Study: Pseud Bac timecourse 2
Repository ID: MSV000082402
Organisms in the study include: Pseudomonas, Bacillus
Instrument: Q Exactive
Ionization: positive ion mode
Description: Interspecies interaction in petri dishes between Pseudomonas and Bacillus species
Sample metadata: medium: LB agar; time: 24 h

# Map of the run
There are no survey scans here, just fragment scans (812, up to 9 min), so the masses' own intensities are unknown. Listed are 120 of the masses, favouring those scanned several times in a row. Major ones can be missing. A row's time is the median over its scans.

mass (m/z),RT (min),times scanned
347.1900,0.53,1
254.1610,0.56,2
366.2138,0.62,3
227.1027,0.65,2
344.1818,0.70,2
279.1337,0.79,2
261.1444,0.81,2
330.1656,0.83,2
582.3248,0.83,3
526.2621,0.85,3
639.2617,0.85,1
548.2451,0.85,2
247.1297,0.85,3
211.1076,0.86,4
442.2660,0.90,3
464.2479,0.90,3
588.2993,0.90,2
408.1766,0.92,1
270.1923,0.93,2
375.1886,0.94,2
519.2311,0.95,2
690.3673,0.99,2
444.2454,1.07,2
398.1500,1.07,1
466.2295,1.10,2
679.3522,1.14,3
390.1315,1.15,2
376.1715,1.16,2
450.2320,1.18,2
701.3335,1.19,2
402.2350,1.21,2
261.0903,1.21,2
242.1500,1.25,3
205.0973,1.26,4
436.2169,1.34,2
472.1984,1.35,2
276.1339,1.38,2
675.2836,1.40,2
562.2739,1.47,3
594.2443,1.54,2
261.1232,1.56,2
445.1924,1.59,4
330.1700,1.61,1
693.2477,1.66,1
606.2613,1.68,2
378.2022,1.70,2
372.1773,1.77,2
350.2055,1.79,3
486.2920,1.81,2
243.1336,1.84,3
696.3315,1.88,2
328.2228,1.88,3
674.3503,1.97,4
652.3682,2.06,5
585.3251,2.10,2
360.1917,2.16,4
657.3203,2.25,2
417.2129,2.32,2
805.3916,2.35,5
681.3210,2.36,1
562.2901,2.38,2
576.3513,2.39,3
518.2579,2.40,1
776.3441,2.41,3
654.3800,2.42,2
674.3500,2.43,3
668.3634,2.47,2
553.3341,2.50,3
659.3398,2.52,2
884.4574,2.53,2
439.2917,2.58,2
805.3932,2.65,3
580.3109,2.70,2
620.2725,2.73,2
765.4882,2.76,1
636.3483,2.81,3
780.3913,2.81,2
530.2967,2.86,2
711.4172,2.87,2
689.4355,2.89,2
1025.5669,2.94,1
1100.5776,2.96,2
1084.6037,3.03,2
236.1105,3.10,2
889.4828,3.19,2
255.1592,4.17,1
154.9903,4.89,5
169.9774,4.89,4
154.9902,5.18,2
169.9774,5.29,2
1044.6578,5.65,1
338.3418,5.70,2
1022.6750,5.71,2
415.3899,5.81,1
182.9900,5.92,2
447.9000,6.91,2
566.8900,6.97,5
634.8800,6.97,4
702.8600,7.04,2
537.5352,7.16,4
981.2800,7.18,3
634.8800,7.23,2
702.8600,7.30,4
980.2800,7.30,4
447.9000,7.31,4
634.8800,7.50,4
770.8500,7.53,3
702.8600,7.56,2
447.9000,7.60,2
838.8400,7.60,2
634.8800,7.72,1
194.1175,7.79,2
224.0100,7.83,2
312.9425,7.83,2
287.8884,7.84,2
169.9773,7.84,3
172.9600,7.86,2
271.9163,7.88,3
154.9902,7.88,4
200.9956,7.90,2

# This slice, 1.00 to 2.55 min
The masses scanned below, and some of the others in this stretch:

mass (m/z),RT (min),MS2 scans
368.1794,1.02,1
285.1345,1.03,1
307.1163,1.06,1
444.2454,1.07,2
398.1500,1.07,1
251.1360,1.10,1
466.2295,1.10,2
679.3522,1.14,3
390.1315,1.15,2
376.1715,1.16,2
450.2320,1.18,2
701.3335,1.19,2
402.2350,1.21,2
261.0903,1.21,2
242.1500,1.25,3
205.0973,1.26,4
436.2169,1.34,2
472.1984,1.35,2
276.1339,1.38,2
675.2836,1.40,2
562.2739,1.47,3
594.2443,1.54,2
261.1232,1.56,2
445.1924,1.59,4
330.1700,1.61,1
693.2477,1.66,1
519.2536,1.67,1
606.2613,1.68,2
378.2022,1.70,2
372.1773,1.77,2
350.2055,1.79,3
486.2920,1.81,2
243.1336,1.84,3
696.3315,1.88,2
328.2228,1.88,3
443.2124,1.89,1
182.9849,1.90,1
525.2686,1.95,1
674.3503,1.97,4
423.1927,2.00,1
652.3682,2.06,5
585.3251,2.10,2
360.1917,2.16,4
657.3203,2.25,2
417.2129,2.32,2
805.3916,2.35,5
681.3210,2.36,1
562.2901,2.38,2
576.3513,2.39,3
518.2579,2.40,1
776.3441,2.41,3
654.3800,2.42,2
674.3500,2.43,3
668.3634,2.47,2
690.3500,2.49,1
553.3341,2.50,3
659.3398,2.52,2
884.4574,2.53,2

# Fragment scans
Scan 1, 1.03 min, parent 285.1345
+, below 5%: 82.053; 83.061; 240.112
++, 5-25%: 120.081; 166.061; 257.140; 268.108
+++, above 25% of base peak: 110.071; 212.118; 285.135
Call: Likely CYCLO(-HIS-PHE), O=C1NC(Cc2cnc[nH]2)C(=O)NC1Cc1ccccc1 or a close isomer (C15H16N4O2, [M+H]+). Confidence 0.71. Class: Carboxylic acids and derivatives.
Peaks: m/z 83.061 C4H7N2+; m/z 110.071 C5H8N3+ (C10H9NO2 lost); m/z 120.081 C8H10N+ (C7H7N3O2 lost); m/z 166.061 C7H8N3O2+ (C8H9N lost); m/z 212.118 C13H14N3+ (C2H3NO2 lost); m/z 240.112 C14H14N3O+ (CH3NO lost); m/z 257.140 C14H17N4O+ (CO lost); m/z 268.108 C15H14N3O2+ (NH3 lost); m/z 285.135 C15H17N4O2+ (precursor)

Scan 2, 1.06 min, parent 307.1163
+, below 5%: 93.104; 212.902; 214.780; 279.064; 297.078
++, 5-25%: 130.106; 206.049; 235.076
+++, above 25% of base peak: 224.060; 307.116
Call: Appears at about the same time as scan 1, and the two masses fit one molecule, C15H16N4O2, as [M+H]+ there and [M+Na]+ here. So this ion is probably C15H16N4NaO2+.

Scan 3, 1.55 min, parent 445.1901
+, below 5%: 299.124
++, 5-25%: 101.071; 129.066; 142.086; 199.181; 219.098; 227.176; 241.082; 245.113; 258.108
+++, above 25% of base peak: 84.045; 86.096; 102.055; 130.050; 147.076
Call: Probably not a sample metabolite as such: magnesium adduct ion, MgC16H36NO9Cl+. Confidence 0.55.

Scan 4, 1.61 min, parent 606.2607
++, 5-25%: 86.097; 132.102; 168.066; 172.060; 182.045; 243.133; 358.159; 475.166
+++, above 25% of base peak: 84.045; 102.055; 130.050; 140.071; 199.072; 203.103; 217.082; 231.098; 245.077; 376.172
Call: C24H40N5O13+; most likely C24H39N5O13 as [M+H]+. No structure assigned. Confidence 0.79.
Peaks: m/z 84.045 C4H6NO+; m/z 86.097 C5H12N+; m/z 102.055 C4H8NO2+; m/z 130.050 C5H8NO3+; m/z 132.102 C6H14NO2+; m/z 140.071 C7H10NO2+; m/z 168.066 C8H10NO3+; m/z 172.060 C7H10NO4+; m/z 182.045 C8H8NO4+; m/z 199.072 C8H11N2O4+; m/z 203.103 C8H15N2O4+; m/z 217.082 C8H13N2O5+; m/z 231.098 C9H15N2O5+; m/z 243.133 C11H19N2O4+; m/z 245.077 C9H13N2O6+; m/z 376.172 C15H26N3O8+; m/z 475.166 C18H27N4O11+ (C6H13NO2 lost)

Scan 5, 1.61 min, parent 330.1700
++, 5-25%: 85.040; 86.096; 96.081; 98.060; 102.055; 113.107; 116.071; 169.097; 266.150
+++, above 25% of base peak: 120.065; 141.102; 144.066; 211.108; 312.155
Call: Small ions: 169.097 C8H13N2O2+, 144.066 C6H10NO3+, 141.102 C7H13N2O+, 120.065 C4H10NO3+, 116.071 C5H10NO2+, 113.107 C6H13N2+, 102.055 C4H8NO2+, 98.060 C5H8NO+, 96.081 C6H10N+, 86.096 C5H12N+, 85.040 C3H5N2O+.

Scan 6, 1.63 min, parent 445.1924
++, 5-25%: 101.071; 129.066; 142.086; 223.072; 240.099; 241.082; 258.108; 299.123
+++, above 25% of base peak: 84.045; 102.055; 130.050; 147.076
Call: Probably not a sample metabolite as such: magnesium adduct ion, MgC16H36NO9Cl+. Confidence 0.55.

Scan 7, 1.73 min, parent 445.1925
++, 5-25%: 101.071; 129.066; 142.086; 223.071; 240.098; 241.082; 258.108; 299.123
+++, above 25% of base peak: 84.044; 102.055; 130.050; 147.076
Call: Probably not a sample metabolite as such: magnesium adduct ion, MgC16H36NO9Cl+. Confidence 0.55.

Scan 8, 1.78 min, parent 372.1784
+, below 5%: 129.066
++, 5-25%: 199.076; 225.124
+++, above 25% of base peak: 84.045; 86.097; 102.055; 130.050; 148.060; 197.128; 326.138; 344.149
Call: C16H26N3O7+; most likely C16H25N3O7 as [M+H]+. No structure assigned. Confidence 0.89. Class: Polypeptides.
Peaks: m/z 84.045 C4H6NO+; m/z 86.097 C5H12N+; m/z 102.055 C4H8NO2+; m/z 129.066 C5H9N2O2+; m/z 130.050 C5H8NO3+; m/z 148.060 C5H10NO4+; m/z 197.128 C10H17N2O2+ (C6H9NO5 lost); m/z 199.076 C13H11O2+; m/z 225.124 C11H17N2O3+ (C5H9NO4 lost)
Possible structures (probability): CC(C)CC(NC(=O)C1CCC(=O)N1)C(=O)NC(CCC(=O)O)C(=O)O as [M+H]+ (in silico), p=0.15; Glu-Leu-Glu, CC(C)CC(NC(=O)C(N)CCC(=O)O)C(=O)NC(CCC(=O)O)C(=O)O as [M+H-H2O]+, p=0.10; not listed, p=0.75

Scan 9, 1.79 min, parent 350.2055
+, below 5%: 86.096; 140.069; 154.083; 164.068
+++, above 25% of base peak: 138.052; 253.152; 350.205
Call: C16H29N3NaO4+; most likely C16H29N3O4 as [M+Na]+. No structure assigned. Confidence 0.99. Class: Carboxylic acids and derivatives.
Peaks: m/z 86.096 C5H12N+; m/z 138.052 C5H9NNaO2+; m/z 140.069 C5H11NNaO2+; m/z 154.083 C6H13NNaO2+ (C10H16N2O2 lost); m/z 164.068 C7H11NNaO2+ (C9H18N2O2 lost); m/z 253.152 C11H22N2NaO3+ (C5H7NO lost); m/z 350.205 C16H29N3NaO4+ (precursor)
Possible structures for C16H29N3O4 [M+Na]+ (probability): Val-Leu-Pro, CC(C)CC(NC(=O)C(N)C(C)C)C(=O)N1CCCC1C(=O)O, p=0.22; Val-Ile-Pro, CCC(C)C(NC(=O)C(N)C(C)C)C(=O)N1CCCC1C(=O)O, p=0.14; not listed, p=0.64

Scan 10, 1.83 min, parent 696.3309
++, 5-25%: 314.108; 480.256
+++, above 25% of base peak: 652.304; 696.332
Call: C32H47N7NaO9+; most likely C32H47N7O9 as [M+Na]+. No structure assigned. This scan alone may not settle the call. Confidence 0.79.
Peaks: m/z 314.108 C9H17N5NaO6+; m/z 652.304 C30H43N7NaO8+ (C2H4O lost); m/z 696.332 C32H47N7NaO9+ (precursor)
Possible structures for C32H47N7O9 [M+Na]+ (probability): CC(N)C(=O)NC(C(=O)N1CCCC1C(=O)NC(Cc1ccc(O)cc1)C(=O)N1CCCC1C(=O)NC(CCC(N)=O)C(=O)O)C(C)C, p=0.31; CC(=O)NCCCCC(N)C(=O)N1CCCC1C(=O)NC(Cc1ccc(O)cc1)C(=O)N1CCCC1C(=O)NC(CCC(N)=O)C(=O)O (in silico), p=0.04; not listed, p=0.65

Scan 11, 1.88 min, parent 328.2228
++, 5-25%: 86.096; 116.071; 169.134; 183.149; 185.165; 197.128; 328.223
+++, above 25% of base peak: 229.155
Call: C16H30N3O4+; most likely C16H29N3O4 as [M+H]+. No structure assigned. Confidence 0.99. Class: Carboxylic acids and derivatives.
Peaks: m/z 86.096 C5H12N+; m/z 116.071 C5H10NO2+; m/z 169.134 C9H17N2O+ (C7H13NO3 lost); m/z 183.149 C10H19N2O+ (C6H11NO3 lost); m/z 185.165 C10H21N2O+ (C6H9NO3 lost); m/z 197.128 C10H17N2O2+ (C6H13NO2 lost); m/z 229.155 C11H21N2O3+ (C5H9NO lost); m/z 328.223 C16H30N3O4+ (precursor)

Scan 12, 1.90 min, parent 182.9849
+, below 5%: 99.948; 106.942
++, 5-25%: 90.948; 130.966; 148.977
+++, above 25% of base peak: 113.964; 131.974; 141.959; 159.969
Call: Probably not a sample metabolite as such: iron adduct ion, FeC5H7N2O2+. Confidence 0.91.

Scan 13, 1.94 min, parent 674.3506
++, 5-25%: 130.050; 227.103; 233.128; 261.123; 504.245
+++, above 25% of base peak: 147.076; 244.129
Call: [M+H]+ of C32H47N7O9; a weak lead is CC(N)C(=O)NC(C(=O)N1CCCC1C(=O)NC(Cc1ccc(O)cc1)C(=O)N1CCCC1C(=O)NC(CCC(N)=O)C(=O)O)C(C)C or something close to it. Confidence 0.52.
Peaks: m/z 130.050 C5H8NO3+; m/z 147.076 C5H11N2O3+; m/z 227.103 C10H15N2O4+; m/z 233.128 C13H17N2O2+; m/z 244.129 C10H18N3O4+; m/z 261.123 C14H17N2O3+; m/z 504.245 C24H34N5O7+ (C8H14N2O2 lost)

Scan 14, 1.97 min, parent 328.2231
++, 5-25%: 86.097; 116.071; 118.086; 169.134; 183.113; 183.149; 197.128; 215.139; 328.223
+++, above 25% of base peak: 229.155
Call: C16H30N3O4+; most likely C16H29N3O4 as [M+H]+. No structure assigned. Confidence 0.99.
Peaks: m/z 86.097 C5H12N+; m/z 116.071 C5H10NO2+; m/z 118.086 C5H12NO2+; m/z 169.134 C9H17N2O+ (C7H13NO3 lost); m/z 183.113 C9H15N2O2+ (C7H15NO2 lost); m/z 183.149 C10H19N2O+ (C6H11NO3 lost); m/z 197.128 C10H17N2O2+ (C6H13NO2 lost); m/z 215.139 C10H19N2O3+ (C6H11NO lost); m/z 229.155 C11H21N2O3+ (C5H9NO lost); m/z 328.223 C16H30N3O4+ (precursor)
Possible structures for C16H29N3O4 [M+H]+ (probability): CCC(C)C(NC(=O)C1CCCN1C(=O)C(N)C(C)C)C(=O)O, p=0.29; Diprotin B, CC(C)CC(NC(=O)C1CCCN1C(=O)C(N)C(C)C)C(=O)O, p=0.26; Ile-Pro-Val, CCC(C)C(N)C(=O)N1CCCC1C(=O)NC(C(=O)O)C(C)C, p=0.05; not listed, p=0.40

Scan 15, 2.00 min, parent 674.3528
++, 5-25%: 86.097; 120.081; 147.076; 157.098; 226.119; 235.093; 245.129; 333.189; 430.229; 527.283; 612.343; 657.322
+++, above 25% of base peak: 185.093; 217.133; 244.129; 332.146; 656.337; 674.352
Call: Ion formula probably C32H48N7O9+. Confidence 0.67.
Peaks: m/z 86.097 C5H12N+; m/z 120.081 C8H10N+; m/z 147.076 C5H11N2O3+; m/z 157.098 C7H13N2O2+; m/z 185.093 C8H13N2O3+; m/z 217.133 C13H17N2O+; m/z 226.119 C10H16N3O3+; m/z 235.093 C8H15N2O6+; m/z 244.129 C10H18N3O4+; m/z 245.129 C14H17N2O2+; m/z 333.189 C12H25N6O5+; m/z 430.229 C18H32N5O7+; m/z 527.283 C23H39N6O8+ (C9H9NO lost); m/z 657.322 C32H45N6O9+ (NH3 lost); m/z 674.352 C32H48N7O9+ (precursor)

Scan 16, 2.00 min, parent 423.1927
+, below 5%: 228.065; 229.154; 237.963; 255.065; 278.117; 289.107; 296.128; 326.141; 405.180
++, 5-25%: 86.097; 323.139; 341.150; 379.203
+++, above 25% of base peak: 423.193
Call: Losses from the precursor: CO2 to 379.203. Tentative formulas, best first: C24H27N2O5+ 0.56. If right, neutral C24H26N2O5, [M+H]+. Under C24H27N2O5+: peaks explained: 405.180 C24H25N2O4+, 379.203 C23H27N2O3+, 341.150 C19H21N2O4+, 323.139 C19H19N2O3+, 296.128 C18H18NO3+, 289.107 C16H17O5+, 278.117 C18H16NO2+, 255.065 C15H11O4+, 228.065 C13H10NO3+, 86.097 C5H12N+.

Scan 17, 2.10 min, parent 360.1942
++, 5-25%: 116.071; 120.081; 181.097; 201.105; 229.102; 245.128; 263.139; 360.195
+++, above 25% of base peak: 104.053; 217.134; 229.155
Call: C16H30N3O4S+; most likely C16H29N3O4S as [M+H]+. No structure assigned. Confidence 0.92.
Peaks: m/z 104.053 C4H10NS+; m/z 116.071 C5H10NO2+; m/z 120.081 C8H10N+; m/z 181.097 C9H13N2O2+ (C7H17NO2S lost); m/z 201.105 C9H17N2OS+ (C7H13NO3 lost); m/z 217.134 C13H17N2O+; m/z 229.155 C11H21N2O3+ (C5H9NOS lost); m/z 245.128 C14H17N2O2+; m/z 263.139 C14H19N2O3+; m/z 360.195 C16H30N3O4S+ (precursor)
Possible structures for C16H29N3O4S [M+H]+ (probability): Met-Pro-Ile, CCC(C)C(NC(=O)C1CCCN1C(=O)C(N)CCSC)C(=O)O, p=0.26; Met-Pro-Leu, CSCCC(N)C(=O)N1CCCC1C(=O)NC(CC(C)C)C(=O)O, p=0.21; not listed, p=0.53

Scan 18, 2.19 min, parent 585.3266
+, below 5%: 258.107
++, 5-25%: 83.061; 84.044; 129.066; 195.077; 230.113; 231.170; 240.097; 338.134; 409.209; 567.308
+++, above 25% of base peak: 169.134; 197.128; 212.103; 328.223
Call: [M+H]+ of C26H44N6O9; a weak lead is CC(C)CC(NC(=O)C(NC(=O)C1CCCN1C(=O)C(CCC(=O)O)NC(=O)C(N)CCC(N)=O)C(C)C)C(=O)O or something close to it. Confidence 0.51. Class: Carboxylic acids and derivatives.
Peaks: m/z 83.061 C4H7N2+; m/z 84.044 C4H6NO+; m/z 129.066 C5H9N2O2+; m/z 169.134 C9H17N2O+; m/z 195.077 C9H11N2O3+; m/z 197.128 C10H17N2O2+; m/z 212.103 C9H14N3O3+; m/z 230.113 C9H16N3O4+; m/z 231.170 C11H23N2O3+; m/z 240.097 C10H14N3O4+; m/z 328.223 C16H30N3O4+; m/z 338.134 C15H20N3O6+; m/z 409.209 C19H29N4O6+ (C7H16N2O3 lost)
Possible structures for C26H44N6O9 [M+H]+ (probability): CC(C)CC(NC(=O)C(NC(=O)C1CCCN1C(=O)C(CCC(=O)O)NC(=O)C(N)CCC(N)=O)C(C)C)C(=O)O, p=0.34; not listed, p=0.66

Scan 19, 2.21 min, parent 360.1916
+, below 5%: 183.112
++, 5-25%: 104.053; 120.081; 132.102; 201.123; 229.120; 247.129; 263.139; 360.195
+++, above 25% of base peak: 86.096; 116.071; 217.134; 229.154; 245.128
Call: Likely Pro-Phe-Pro, O=C(NC(Cc1ccccc1)C(=O)N1CCCC1C(=O)O)C1CCCN1 or a close isomer (C19H25N3O4, [M+H]+). Confidence 0.75. Class: Polypeptides.
Peaks: m/z 86.096 C5H12N+; m/z 116.071 C5H10NO2+; m/z 120.081 C8H10N+; m/z 132.102 C6H14NO2+; m/z 183.112 C9H15N2O2+ (C10H11NO2 lost); m/z 201.123 C9H17N2O3+ (C10H9NO lost); m/z 217.134 C13H17N2O+ (C6H9NO3 lost); m/z 229.154 C11H21N2O3+ (C8H5NO lost); m/z 245.128 C14H17N2O2+ (C5H9NO2 lost); m/z 263.139 C14H19N2O3+ (C5H7NO lost); m/z 360.195 C19H26N3O4+ (precursor)

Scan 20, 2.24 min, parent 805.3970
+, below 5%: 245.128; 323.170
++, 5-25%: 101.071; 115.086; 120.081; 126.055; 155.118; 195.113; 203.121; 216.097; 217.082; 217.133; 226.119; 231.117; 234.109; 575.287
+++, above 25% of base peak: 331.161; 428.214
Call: Small ions: 155.118 C8H15N2O+, 126.055 C6H8NO2+, 120.081 C8H10N+, 115.086 C5H11N2O+, 101.071 C4H9N2O+.

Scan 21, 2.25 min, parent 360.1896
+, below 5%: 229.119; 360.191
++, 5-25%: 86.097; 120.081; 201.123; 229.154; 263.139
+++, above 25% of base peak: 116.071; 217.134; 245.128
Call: Ion formula probably C19H26N3O4+. Confidence 0.65.
Peaks: m/z 86.097 C5H12N+; m/z 116.071 C5H10NO2+; m/z 120.081 C8H10N+; m/z 201.123 C9H17N2O3+ (C10H9NO lost); m/z 217.134 C13H17N2O+ (C6H9NO3 lost); m/z 229.119 C10H17N2O4+ (C9H9N lost); m/z 229.154 C11H21N2O3+ (C8H5NO lost); m/z 245.128 C14H17N2O2+ (C5H9NO2 lost); m/z 263.139 C14H19N2O3+ (C5H7NO lost); m/z 360.191 C19H26N3O4+ (precursor)
Possible structures for C19H25N3O4 [M+H]+ (probability): Pro-Phe-Pro, O=C(NC(Cc1ccccc1)C(=O)N1CCCC1C(=O)O)C1CCCN1, p=0.13; Phe-Pro-Pro, NC(Cc1ccccc1)C(=O)N1CCCC1C(=O)N1CCCC1C(=O)O, p=0.10; not listed, p=0.77

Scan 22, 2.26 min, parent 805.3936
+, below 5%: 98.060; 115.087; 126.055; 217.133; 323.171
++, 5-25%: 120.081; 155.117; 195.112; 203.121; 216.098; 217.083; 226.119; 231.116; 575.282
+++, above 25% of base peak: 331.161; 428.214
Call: C37H57N8O10S+; most likely C37H56N8O10S as [M+H]+. No structure assigned. Confidence 0.87.
Peaks: m/z 98.060 C5H8NO+; m/z 115.087 C5H11N2O+; m/z 120.081 C8H10N+; m/z 126.055 C6H8NO2+; m/z 195.112 C10H15N2O2+; m/z 203.121 C9H19N2OS+; m/z 217.133 C13H17N2O+; m/z 226.119 C10H16N3O3+

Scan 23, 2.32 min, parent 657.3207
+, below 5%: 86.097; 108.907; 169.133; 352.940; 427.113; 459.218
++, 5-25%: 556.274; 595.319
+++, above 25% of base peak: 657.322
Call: C30H46N6NaO9+; most likely C30H46N6O9 as [M+Na]+. No structure assigned. Confidence 0.79. Class: Polypeptides.
Peaks: m/z 86.097 C5H12N+; m/z 169.133 C9H17N2O+; m/z 427.113 C19H20N2NaO8+; m/z 657.322 C30H46N6NaO9+ (precursor)

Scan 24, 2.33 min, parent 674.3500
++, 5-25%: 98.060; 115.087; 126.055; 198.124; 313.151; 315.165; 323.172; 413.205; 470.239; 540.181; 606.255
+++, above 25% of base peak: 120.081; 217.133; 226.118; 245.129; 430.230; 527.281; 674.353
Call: Likely CC(C)C(NC(=O)C(CO)NC(=O)C(CCC(N)=O)NC(=O)C1CCCN1C(=O)C1CCCN1C(=O)C(N)Cc1ccccc1)C(=O)O or a close isomer (C32H47N7O9, [M+H]+). Confidence 0.74.
Peaks: m/z 98.060 C5H8NO+; m/z 115.087 C5H11N2O+; m/z 120.081 C8H10N+; m/z 126.055 C6H8NO2+; m/z 198.124 C9H16N3O2+; m/z 217.133 C13H17N2O+; m/z 226.118 C10H16N3O3+; m/z 245.129 C14H17N2O2+; m/z 323.172 C15H23N4O4+; m/z 430.230 C18H32N5O7+; m/z 527.281 C23H39N6O8+ (C9H9NO lost); m/z 674.353 C32H48N7O9+ (precursor)

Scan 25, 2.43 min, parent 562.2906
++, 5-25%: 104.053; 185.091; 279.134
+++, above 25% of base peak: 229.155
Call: C24H44N5O8S+; most likely C24H43N5O8S as [M+H]+. No structure assigned. This scan alone may not settle the call. Confidence 0.85.
Peaks: m/z 104.053 C4H10NS+; m/z 185.091 C8H13N2O3+; m/z 229.155 C11H21N2O3+; m/z 279.134 C14H19N2O4+

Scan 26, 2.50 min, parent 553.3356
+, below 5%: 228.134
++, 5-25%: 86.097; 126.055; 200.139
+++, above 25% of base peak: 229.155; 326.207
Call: [M+H]+ of C26H44N6O7; a weak lead is CCC(C)C(NC(=O)C(N)CC(N)=O)C(=O)N1CCCC1C(=O)N1CCCC1C(=O)NC(CC(C)C)C(=O)O or something close to it. Confidence 0.53. Class: Polypeptides.
Peaks: m/z 86.097 C5H12N+; m/z 126.055 C6H8NO2+; m/z 200.139 C9H18N3O2+; m/z 228.134 C10H18N3O3+; m/z 229.155 C11H21N2O3+; m/z 326.207 C16H28N3O4+

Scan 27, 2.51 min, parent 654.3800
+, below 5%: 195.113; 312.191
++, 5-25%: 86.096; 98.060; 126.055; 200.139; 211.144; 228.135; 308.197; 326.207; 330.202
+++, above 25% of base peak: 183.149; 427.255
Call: [M+H]+ of C30H51N7O9; a weak lead is CCC(C)C(NC(=O)C(N)CC(N)=O)C(=O)N1CCCC1C(=O)N1CCCC1C(=O)NC(CC(C)C)C(=O)NC(C(=O)O)C(C)O or something close to it. Confidence 0.51.
Peaks: m/z 86.096 C5H12N+; m/z 98.060 C5H8NO+; m/z 126.055 C6H8NO2+; m/z 183.149 C10H19N2O+; m/z 195.113 C10H15N2O2+; m/z 200.139 C9H18N3O2+; m/z 211.144 C11H19N2O2+; m/z 228.135 C10H18N3O3+; m/z 308.197 C16H26N3O3+; m/z 312.191 C15H26N3O4+; m/z 326.207 C16H28N3O4+; m/z 330.202 C15H28N3O5+; m/z 427.255 C20H35N4O6+

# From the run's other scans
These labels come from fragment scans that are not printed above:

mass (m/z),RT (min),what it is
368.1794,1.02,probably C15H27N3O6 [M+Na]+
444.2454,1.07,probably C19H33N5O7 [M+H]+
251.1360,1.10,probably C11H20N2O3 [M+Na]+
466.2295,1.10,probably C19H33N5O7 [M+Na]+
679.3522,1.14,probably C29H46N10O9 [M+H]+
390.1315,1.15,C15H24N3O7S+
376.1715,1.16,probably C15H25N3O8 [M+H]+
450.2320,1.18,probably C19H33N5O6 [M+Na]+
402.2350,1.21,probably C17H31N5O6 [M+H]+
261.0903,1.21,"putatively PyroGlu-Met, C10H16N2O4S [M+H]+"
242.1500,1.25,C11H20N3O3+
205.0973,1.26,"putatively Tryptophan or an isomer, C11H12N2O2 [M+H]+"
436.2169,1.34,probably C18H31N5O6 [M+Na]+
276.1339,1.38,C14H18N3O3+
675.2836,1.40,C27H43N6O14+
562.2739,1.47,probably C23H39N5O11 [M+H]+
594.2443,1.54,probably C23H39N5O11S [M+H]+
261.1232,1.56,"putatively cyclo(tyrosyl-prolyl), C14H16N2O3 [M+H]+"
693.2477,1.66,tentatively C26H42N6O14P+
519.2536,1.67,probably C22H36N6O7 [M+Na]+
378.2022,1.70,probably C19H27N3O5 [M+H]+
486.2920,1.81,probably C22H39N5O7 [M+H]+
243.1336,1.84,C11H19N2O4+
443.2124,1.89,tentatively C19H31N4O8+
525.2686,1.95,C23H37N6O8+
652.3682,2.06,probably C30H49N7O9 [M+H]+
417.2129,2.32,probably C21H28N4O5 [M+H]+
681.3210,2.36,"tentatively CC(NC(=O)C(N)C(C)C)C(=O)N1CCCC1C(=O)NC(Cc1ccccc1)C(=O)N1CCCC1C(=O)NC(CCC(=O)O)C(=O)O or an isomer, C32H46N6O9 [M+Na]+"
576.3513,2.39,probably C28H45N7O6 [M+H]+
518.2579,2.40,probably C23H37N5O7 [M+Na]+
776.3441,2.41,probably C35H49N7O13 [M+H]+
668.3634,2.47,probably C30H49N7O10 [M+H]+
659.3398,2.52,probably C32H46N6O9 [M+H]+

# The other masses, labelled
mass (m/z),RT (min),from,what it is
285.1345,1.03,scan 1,"likely CYCLO(-HIS-PHE) or an isomer, C15H16N4O2 [M+H]+"
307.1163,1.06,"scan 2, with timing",probably [M+Na]+ of the molecule that gives 285.1345 (likely CYCLO(-HIS-PHE) or an isomer)
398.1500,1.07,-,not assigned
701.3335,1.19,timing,probably [M+Na]+ of the molecule that gives 679.3522 (C29H46N10O9)
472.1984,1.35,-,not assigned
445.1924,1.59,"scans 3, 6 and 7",probably a magnesium adduct ion
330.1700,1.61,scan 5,not assigned
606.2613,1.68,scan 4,probably C24H39N5O13 [M+H]+
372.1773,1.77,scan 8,probably C16H25N3O7 [M+H]+
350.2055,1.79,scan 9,probably C16H29N3O4 [M+Na]+
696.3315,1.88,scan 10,probably C32H47N7O9 [M+Na]+
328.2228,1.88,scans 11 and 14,probably C16H29N3O4 [M+H]+
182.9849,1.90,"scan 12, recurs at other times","probably an iron adduct ion (perhaps background, or a peak's tail)"
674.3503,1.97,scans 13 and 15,"tentatively CC(N)C(=O)NC(C(=O)N1CCCC1C(=O)NC(Cc1ccc(O)cc1)C(=O)N1CCCC1C(=O)NC(CCC(N)=O)C(=O)O)C(C)C or an isomer, C32H47N7O9 [M+H]+"
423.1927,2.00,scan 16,not assigned
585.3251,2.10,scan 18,"tentatively CC(C)CC(NC(=O)C(NC(=O)C1CCCN1C(=O)C(CCC(=O)O)NC(=O)C(N)CCC(N)=O)C(C)C)C(=O)O or an isomer, C26H44N6O9 [M+H]+"
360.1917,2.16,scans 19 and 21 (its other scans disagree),"likely Pro-Phe-Pro or an isomer, C19H25N3O4 [M+H]+"
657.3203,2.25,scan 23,probably C30H46N6O9 [M+Na]+
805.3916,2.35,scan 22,probably C37H56N8O10S [M+H]+
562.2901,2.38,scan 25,probably C24H43N5O8S [M+H]+
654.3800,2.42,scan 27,"tentatively CCC(C)C(NC(=O)C(N)CC(N)=O)C(=O)N1CCCC1C(=O)N1CCCC1C(=O)NC(CC(C)C)C(=O)NC(C(=O)O)C(C)O or an isomer, C30H51N7O9 [M+H]+"
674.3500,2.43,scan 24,"likely CC(C)C(NC(=O)C(CO)NC(=O)C(CCC(N)=O)NC(=O)C1CCCN1C(=O)C1CCCN1C(=O)C(N)Cc1ccccc1)C(=O)O or an isomer, C32H47N7O9 [M+H]+"
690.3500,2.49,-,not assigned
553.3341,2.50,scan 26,"tentatively CCC(C)C(NC(=O)C(N)CC(N)=O)C(=O)N1CCCC1C(=O)N1CCCC1C(=O)NC(CC(C)C)C(=O)O or an isomer, C26H44N6O7 [M+H]+"
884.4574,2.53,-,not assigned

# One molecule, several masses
- At 1.03 min, 2 masses probably come from one molecule, likely CYCLO(-HIS-PHE) or an isomer (C15H16N4O2): 285.1345 [M+H]+ and 307.1163 [M+Na]+.
- At 1.14 min, 2 masses probably come from one molecule, C29H46N10O9: 679.3522 [M+H]+ and 701.3335 [M+Na]+.